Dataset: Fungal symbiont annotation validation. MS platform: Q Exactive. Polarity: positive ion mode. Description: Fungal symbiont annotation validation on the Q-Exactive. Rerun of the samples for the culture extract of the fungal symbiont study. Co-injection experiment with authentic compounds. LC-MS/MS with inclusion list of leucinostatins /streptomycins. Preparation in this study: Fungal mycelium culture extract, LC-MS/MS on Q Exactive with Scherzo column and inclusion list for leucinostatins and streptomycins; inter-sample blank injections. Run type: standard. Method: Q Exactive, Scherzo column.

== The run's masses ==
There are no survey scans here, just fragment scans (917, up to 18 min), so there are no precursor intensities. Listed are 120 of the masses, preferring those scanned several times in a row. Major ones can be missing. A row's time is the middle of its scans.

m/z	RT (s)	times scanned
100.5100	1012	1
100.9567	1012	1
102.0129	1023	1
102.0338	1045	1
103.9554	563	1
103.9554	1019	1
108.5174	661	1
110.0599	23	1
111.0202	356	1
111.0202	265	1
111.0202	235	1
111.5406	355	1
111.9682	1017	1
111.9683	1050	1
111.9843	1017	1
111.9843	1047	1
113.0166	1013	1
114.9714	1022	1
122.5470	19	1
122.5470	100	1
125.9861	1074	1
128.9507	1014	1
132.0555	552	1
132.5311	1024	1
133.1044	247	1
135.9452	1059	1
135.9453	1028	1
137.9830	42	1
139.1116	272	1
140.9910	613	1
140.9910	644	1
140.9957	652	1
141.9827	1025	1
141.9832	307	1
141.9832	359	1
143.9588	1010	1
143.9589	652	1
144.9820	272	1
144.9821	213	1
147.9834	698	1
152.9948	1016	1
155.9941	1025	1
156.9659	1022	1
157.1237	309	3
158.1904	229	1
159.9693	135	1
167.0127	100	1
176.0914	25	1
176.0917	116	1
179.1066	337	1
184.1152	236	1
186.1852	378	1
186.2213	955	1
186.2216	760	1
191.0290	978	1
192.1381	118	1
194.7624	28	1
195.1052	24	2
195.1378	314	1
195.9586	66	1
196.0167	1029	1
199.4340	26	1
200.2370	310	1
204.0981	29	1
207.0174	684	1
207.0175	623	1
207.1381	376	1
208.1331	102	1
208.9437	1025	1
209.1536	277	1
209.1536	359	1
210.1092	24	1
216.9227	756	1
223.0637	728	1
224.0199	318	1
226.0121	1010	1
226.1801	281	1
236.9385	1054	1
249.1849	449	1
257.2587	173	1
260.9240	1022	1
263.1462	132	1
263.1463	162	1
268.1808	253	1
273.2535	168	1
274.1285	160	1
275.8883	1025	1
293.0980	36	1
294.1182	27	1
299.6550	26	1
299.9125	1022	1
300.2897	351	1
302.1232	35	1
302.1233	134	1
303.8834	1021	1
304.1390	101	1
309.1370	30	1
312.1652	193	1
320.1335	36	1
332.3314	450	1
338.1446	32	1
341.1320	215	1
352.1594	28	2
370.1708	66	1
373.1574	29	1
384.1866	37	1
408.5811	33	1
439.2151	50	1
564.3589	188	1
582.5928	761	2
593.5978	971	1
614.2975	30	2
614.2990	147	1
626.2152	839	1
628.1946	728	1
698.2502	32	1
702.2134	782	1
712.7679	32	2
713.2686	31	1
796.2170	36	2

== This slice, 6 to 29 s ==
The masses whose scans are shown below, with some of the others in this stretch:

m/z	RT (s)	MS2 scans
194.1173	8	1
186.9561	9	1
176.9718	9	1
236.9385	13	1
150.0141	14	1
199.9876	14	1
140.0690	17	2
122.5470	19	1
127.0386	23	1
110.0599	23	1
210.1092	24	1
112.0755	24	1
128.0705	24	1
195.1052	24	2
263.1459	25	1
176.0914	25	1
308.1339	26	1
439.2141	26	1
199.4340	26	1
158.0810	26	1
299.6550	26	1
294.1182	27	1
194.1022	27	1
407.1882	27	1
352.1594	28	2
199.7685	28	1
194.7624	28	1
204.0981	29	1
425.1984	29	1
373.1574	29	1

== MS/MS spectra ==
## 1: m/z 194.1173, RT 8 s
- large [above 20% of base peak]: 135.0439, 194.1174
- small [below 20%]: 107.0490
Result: Composition C11H16NO2+; not identified further.
Fragment ions: 107.0490 C7H7O+ (loss of C4H9NO) | 135.0439 C8H7O2+ (loss of C3H9N) | 194.1174 C11H16NO2+ precursor

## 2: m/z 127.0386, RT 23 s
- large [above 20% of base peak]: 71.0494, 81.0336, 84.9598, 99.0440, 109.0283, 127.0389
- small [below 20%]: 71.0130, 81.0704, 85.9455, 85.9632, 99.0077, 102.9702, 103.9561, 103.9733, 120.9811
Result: Composition C6H7O3+; not identified further.
Fragment ions: 71.0130 C3H3O2+ (loss of C3H4O) | 71.0494 C4H7O+ (loss of C2O2) | 81.0336 C5H5O+ (loss of CH2O2) | 99.0077 C4H3O3+ (loss of C2H4) | 99.0440 C5H7O2+ (loss of CO) | 109.0283 C6H5O2+ (loss of H2O) | 127.0389 C6H7O3+ precursor

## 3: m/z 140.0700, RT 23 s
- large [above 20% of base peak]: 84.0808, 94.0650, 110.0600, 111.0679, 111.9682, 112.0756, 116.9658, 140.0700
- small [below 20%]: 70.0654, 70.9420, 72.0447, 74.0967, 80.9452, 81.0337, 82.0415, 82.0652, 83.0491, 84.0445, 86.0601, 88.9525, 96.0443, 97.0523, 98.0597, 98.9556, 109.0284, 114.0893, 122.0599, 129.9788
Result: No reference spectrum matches. Formula: undetermined. Precursor loses H2O to 122.0599, CO to 112.0756, CH2O to 110.0600, CH2O2 to 94.0650.

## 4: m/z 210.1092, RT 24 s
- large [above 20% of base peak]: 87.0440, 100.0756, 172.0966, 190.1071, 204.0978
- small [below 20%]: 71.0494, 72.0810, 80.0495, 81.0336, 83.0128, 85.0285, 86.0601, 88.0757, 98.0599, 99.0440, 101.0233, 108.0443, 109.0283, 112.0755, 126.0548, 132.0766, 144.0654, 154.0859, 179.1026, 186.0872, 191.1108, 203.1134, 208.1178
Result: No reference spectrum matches. Formula: undetermined.

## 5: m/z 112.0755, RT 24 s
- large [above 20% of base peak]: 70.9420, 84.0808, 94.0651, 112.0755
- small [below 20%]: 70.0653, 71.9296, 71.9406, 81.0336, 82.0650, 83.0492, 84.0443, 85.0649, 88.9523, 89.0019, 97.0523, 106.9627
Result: Best ion formula, uncertain: C6H10NO+.
Fragment ions: 70.0653 C4H8N+ (loss of C2H2O) | 81.0336 C5H5O+ (loss of CH5N) | 82.0650 C5H8N+ (loss of CH2O) | 83.0492 C5H7O+ (loss of CH3N) | 84.0443 C4H6NO+ (loss of C2H4) | 84.0808 C5H10N+ (loss of CO) | 85.0649 C5H9O+ (loss of HCN) | 94.0651 C6H8N+ (loss of H2O) | 112.0755 C6H10NO+ precursor

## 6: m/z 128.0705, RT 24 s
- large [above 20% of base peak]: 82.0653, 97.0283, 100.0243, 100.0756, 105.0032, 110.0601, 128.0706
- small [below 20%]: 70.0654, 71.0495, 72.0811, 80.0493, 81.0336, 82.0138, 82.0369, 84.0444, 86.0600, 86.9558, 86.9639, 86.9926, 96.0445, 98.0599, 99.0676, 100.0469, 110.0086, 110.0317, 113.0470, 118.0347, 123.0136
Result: Composition C6H10NO2+; not identified further.
Fragment ions: 70.0654 C4H8N+ (loss of C2H2O2) | 71.0495 C4H7O+ (loss of C2H3NO) | 72.0811 C4H10N+ (loss of C2O2) | 80.0493 C5H6N+ (loss of CH4O2) | 81.0336 C5H5O+ (loss of CH5NO) | 82.0653 C5H8N+ (loss of CH2O2) | 84.0444 C4H6NO+ (loss of C2H4O) | 86.0600 C4H8NO+ (loss of C2H2O) | 96.0445 C5H6NO+ (loss of CH4O) | 97.0283 C5H5O2+ (loss of CH5N) | 98.0599 C5H8NO+ (loss of CH2O) | 100.0756 C5H10NO+ (loss of CO) | 110.0601 C6H8NO+ (loss of H2O) | 128.0706 C6H10NO2+ precursor

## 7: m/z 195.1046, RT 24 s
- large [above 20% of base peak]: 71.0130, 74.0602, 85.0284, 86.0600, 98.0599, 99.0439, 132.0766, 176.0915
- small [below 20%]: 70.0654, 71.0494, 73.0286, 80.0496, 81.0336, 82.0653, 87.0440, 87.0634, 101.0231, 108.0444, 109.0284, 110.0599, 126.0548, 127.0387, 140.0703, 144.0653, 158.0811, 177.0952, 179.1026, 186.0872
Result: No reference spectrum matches. Formula: undetermined.

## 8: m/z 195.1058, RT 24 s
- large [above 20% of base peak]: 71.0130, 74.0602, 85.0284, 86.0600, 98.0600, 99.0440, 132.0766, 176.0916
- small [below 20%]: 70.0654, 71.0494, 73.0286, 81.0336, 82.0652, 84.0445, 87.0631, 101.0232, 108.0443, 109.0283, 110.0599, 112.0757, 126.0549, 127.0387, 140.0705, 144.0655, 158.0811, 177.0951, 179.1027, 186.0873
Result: Likely formula C7H15NO5 ([M+H]+, ion C7H16NO5+). Class: Organooxygen compounds. What was isolated is the M+1 isotope of that ion.

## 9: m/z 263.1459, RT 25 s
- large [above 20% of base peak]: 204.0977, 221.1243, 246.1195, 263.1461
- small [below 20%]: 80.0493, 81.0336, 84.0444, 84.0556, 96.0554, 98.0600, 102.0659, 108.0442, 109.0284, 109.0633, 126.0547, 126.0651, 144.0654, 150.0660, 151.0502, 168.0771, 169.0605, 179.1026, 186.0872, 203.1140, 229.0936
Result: [M+H]+ of C8H18N6O4; a weak lead is Streptidine, NC(N)=NC1C(O)C(O)C(O)C(N=C(N)N)C1O or something close to it. Class: Organooxygen compounds.
Fragment ions: 80.0493 C5H6N+ | 84.0444 C4H6NO+ | 98.0600 C5H8NO+ | 168.0771 C7H10N3O2+ | 179.1026 C6H15N2O4+ (loss of C2H4N4) | 186.0872 C7H12N3O3+ (loss of CH7N3O) | 203.1140 C7H15N4O3+ (loss of CH4N2O) | 204.0977 C7H14N3O4+ (loss of CH5N3) | 221.1243 C7H17N4O4+ (loss of CH2N2) | 246.1195 C8H16N5O4+ (loss of NH3) | 263.1461 C8H19N6O4+ precursor
Structure candidates for C8H18N6O4 [M+H]+, most likely first: Streptidine, NC(N)=NC1C(O)C(O)C(O)C(N=C(N)N)C1O 0.33 | NN=CNC1C(O)C(O)C(O)C(N=C(N)N)C1O 0.05 | something else 0.62

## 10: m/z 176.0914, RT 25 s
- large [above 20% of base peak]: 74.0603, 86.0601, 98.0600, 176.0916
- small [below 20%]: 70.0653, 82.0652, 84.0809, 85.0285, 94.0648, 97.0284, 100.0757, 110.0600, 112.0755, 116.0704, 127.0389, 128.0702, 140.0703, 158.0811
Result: Composition C7H14NO4+; not identified further. Class: Organooxygen compounds.
Fragment ions: 70.0653 C4H8N+ | 74.0603 C3H8NO+ | 85.0285 C4H5O2+ (loss of C3H9NO2) | 86.0601 C4H8NO+ (loss of C3H6O3) | 98.0600 C5H8NO+ (loss of C2H6O3) | 110.0600 C6H8NO+ | 112.0755 C6H10NO+ (loss of CH2O2 + H2O) | 128.0702 C6H10NO2+ (loss of CH4O2) | 140.0703 C7H10NO2+ (loss of 2 H2O) | 158.0811 C7H12NO3+ (loss of H2O) | 176.0916 C7H14NO4+ precursor

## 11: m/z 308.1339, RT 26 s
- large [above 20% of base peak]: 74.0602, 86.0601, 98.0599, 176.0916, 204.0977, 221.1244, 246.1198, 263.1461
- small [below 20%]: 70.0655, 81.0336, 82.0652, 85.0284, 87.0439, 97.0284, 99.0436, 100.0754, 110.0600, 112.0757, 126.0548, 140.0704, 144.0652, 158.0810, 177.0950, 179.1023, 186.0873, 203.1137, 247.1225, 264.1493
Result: Best ion formula, uncertain: C12H22NO8+. The call may need more than this one scan.
Fragment ions: 70.0655 C4H8N+ | 74.0602 C3H8NO+ | 81.0336 C5H5O+ | 82.0652 C5H8N+ | 85.0284 C4H5O2+ | 86.0601 C4H8NO+ | 87.0439 C4H7O2+ | 97.0284 C5H5O2+ | 98.0599 C5H8NO+ | 100.0754 C5H10NO+ | 110.0600 C6H8NO+ | 112.0757 C6H10NO+ | 140.0704 C7H10NO2+ | 144.0652 C6H10NO3+ | 158.0810 C7H12NO3+ | 176.0916 C7H14NO4+

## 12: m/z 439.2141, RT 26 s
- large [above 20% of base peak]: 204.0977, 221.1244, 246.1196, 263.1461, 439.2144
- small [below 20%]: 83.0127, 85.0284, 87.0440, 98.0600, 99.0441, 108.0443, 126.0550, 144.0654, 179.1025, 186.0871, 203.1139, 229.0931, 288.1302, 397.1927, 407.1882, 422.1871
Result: Likely formula C15H30N6O9 ([M+H]+, ion C15H31N6O9+). Class: Organooxygen compounds.
Fragment ions: 99.0441 C5H7O2+ | 186.0871 C7H12N3O3+ | 203.1139 C7H15N4O3+ | 204.0977 C7H14N3O4+ | 221.1244 C7H17N4O4+ | 246.1196 C8H16N5O4+ | 263.1461 C8H19N6O4+ | 288.1302 C10H18N5O5+ | 407.1882 C14H27N6O8+ (loss of CH4O) | 439.2144 C15H31N6O9+ precursor

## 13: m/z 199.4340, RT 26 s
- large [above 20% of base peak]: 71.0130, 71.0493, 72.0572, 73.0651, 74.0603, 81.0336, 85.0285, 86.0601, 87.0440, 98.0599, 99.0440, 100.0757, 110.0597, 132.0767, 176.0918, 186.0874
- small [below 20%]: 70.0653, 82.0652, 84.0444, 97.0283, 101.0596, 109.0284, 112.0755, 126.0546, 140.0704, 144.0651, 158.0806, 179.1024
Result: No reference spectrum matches. Formula: undetermined.

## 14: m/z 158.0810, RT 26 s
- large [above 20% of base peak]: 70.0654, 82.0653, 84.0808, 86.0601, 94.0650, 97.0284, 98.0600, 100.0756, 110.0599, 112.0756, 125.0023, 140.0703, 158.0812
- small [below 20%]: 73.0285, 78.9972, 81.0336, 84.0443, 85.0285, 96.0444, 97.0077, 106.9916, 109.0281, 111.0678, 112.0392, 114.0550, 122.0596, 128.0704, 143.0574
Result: Composition C7H12NO3+; not identified further.
Fragment ions: 70.0654 C4H8N+ (loss of C3H4O3) | 73.0285 C3H5O2+ (loss of C4H7NO) | 81.0336 C5H5O+ (loss of C2H7NO2) | 82.0653 C5H8N+ (loss of C2H4O3) | 84.0443 C4H6NO+ (loss of C3H6O2) | 84.0808 C5H10N+ (loss of C2H2O3) | 85.0285 C4H5O2+ (loss of C3H7NO) | 86.0601 C4H8NO+ (loss of C3H4O2) | 94.0650 C6H8N+ (loss of CH2O2 + H2O) | 96.0444 C5H6NO+ (loss of C2H6O2) | 97.0284 C5H5O2+ (loss of C2H7NO) | 98.0600 C5H8NO+ (loss of C2H4O2) | 100.0756 C5H10NO+ (loss of C2H2O2) | 109.0281 C6H5O2+ | 110.0599 C6H8NO+ (loss of CH4O2) | 112.0392 C5H6NO2+ (loss of C2H6O) | 112.0756 C6H10NO+ (loss of CH2O2) | 114.0550 C5H8NO2+ (loss of C2H4O) | 122.0596 C7H8NO+ (loss of 2 H2O) | 128.0704 C6H10NO2+ (loss of CH2O) | 140.0703 C7H10NO2+ (loss of H2O) | 158.0812 C7H12NO3+ precursor

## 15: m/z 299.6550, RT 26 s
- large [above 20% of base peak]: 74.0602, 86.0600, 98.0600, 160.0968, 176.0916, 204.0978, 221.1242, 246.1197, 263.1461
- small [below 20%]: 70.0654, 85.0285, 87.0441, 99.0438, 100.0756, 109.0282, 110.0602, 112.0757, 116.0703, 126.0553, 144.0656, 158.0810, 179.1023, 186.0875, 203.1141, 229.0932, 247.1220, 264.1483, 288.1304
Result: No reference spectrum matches. Formula: undetermined.

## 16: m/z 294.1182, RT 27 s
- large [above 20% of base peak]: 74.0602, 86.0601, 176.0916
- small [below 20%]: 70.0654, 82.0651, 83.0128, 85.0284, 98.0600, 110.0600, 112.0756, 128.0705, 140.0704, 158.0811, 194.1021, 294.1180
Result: Likely formula C11H19NO8 ([M+H]+, ion C11H20NO8+).
Fragment ions: 70.0654 C4H8N+ | 74.0602 C3H8NO+ | 85.0284 C4H5O2+ | 86.0601 C4H8NO+ | 98.0600 C5H8NO+ | 110.0600 C6H8NO+ | 112.0756 C6H10NO+ | 140.0704 C7H10NO2+ | 158.0811 C7H12NO3+ | 176.0916 C7H14NO4+ | 194.1021 C7H16NO5+ | 294.1180 C11H20NO8+ precursor

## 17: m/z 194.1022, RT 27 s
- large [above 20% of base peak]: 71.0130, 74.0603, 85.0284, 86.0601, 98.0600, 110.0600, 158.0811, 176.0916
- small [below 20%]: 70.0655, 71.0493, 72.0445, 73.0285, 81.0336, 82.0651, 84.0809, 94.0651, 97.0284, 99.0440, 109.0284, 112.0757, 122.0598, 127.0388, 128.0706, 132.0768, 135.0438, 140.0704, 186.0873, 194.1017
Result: Likely formula C7H15NO5 ([M+H]+, ion C7H16NO5+). Class: Organooxygen compounds.
Fragment ions: 70.0655 C4H8N+ | 71.0130 C3H3O2+ | 71.0493 C4H7O+ | 72.0445 C3H6NO+ | 73.0285 C3H5O2+ | 74.0603 C3H8NO+ | 81.0336 C5H5O+ | 82.0651 C5H8N+ | 84.0809 C5H10N+ | 85.0284 C4H5O2+ | 86.0601 C4H8NO+ | 94.0651 C6H8N+ | 97.0284 C5H5O2+ | 98.0600 C5H8NO+ | 99.0440 C5H7O2+ | 109.0284 C6H5O2+ | 110.0600 C6H8NO+ | 112.0757 C6H10NO+ | 122.0598 C7H8NO+ | 127.0388 C6H7O3+ | 128.0706 C6H10NO2+ | 140.0704 C7H10NO2+ (loss of 3 H2O) | 158.0811 C7H12NO3+ (loss of 2 H2O) | 176.0916 C7H14NO4+ (loss of H2O) | 194.1017 C7H16NO5+ precursor
Structure candidates for C7H15NO5 [M+H]+, most likely first: N-Methylglucosamine, CNC(C=O)C(O)C(O)C(O)CO 0.08 | RefChem:934833, CNC1C(O)OC(CO)C(O)C1O 0.04 | something else 0.88

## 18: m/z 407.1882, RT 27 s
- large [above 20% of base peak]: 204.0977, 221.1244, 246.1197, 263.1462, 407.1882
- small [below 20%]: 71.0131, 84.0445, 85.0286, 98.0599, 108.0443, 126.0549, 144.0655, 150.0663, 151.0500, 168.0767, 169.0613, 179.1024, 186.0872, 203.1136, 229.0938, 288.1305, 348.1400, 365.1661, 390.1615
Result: Best ion formula, uncertain: C14H27N6O8+.
Fragment ions: 71.0131 C3H3O2+ | 126.0549 C6H8NO2+ | 144.0655 C6H10NO3+ | 179.1024 C6H15N2O4+ | 186.0872 C7H12N3O3+ | 203.1136 C7H15N4O3+ | 204.0977 C7H14N3O4+ | 221.1244 C7H17N4O4+ | 229.0938 C8H13N4O4+ | 246.1197 C8H16N5O4+ | 263.1462 C8H19N6O4+ | 365.1661 C13H25N4O8+ (loss of CH2N2) | 390.1615 C14H24N5O8+ (loss of NH3) | 407.1882 C14H27N6O8+ precursor

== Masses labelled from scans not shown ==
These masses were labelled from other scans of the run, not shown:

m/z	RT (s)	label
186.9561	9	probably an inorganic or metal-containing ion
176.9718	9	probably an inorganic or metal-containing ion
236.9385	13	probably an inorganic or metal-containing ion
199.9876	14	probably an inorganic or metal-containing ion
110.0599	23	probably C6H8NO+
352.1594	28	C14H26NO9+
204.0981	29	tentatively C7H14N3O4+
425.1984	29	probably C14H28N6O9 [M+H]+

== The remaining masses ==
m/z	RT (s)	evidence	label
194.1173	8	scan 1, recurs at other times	C11H16NO2+ (perhaps background, or a peak's tail)
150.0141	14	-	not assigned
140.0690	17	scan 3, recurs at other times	not assigned (perhaps background, or a peak's tail)
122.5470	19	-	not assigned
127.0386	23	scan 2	C6H7O3+
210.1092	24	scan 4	not assigned
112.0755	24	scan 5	tentatively C6H10NO+
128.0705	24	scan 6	C6H10NO2+
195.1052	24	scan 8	perhaps an isotope peak of C7H16NO5+
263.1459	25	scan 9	tentatively Streptidine or an isomer, C8H18N6O4 [M+H]+
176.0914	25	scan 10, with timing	probably [M+H-H2O]+ of the molecule that gives 194.1022 (C7H15NO5)
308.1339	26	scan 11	tentatively C12H22NO8+
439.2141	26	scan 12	probably C15H30N6O9 [M+H]+
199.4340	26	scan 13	not assigned
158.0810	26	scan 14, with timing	probably [M+H-2H2O]+ of the molecule that gives 194.1022 (C7H15NO5)
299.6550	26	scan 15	not assigned
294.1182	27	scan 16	probably C11H19NO8 [M+H]+
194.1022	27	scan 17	probably C7H15NO5 [M+H]+
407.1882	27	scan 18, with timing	probably [M+H-H2O]+ of the molecule that gives 425.1984 (C14H28N6O9)
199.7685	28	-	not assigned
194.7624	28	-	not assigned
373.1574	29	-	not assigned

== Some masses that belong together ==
- At 27 s, 3 masses probably come from one molecule, C7H15NO5: 194.1022 [M+H]+, 176.0914 [M+H-H2O]+ and 158.0810 [M+H-2H2O]+.
- At 29 s, 2 masses probably come from one molecule, C14H28N6O9: 425.1984 [M+H]+ and 407.1882 [M+H-H2O]+.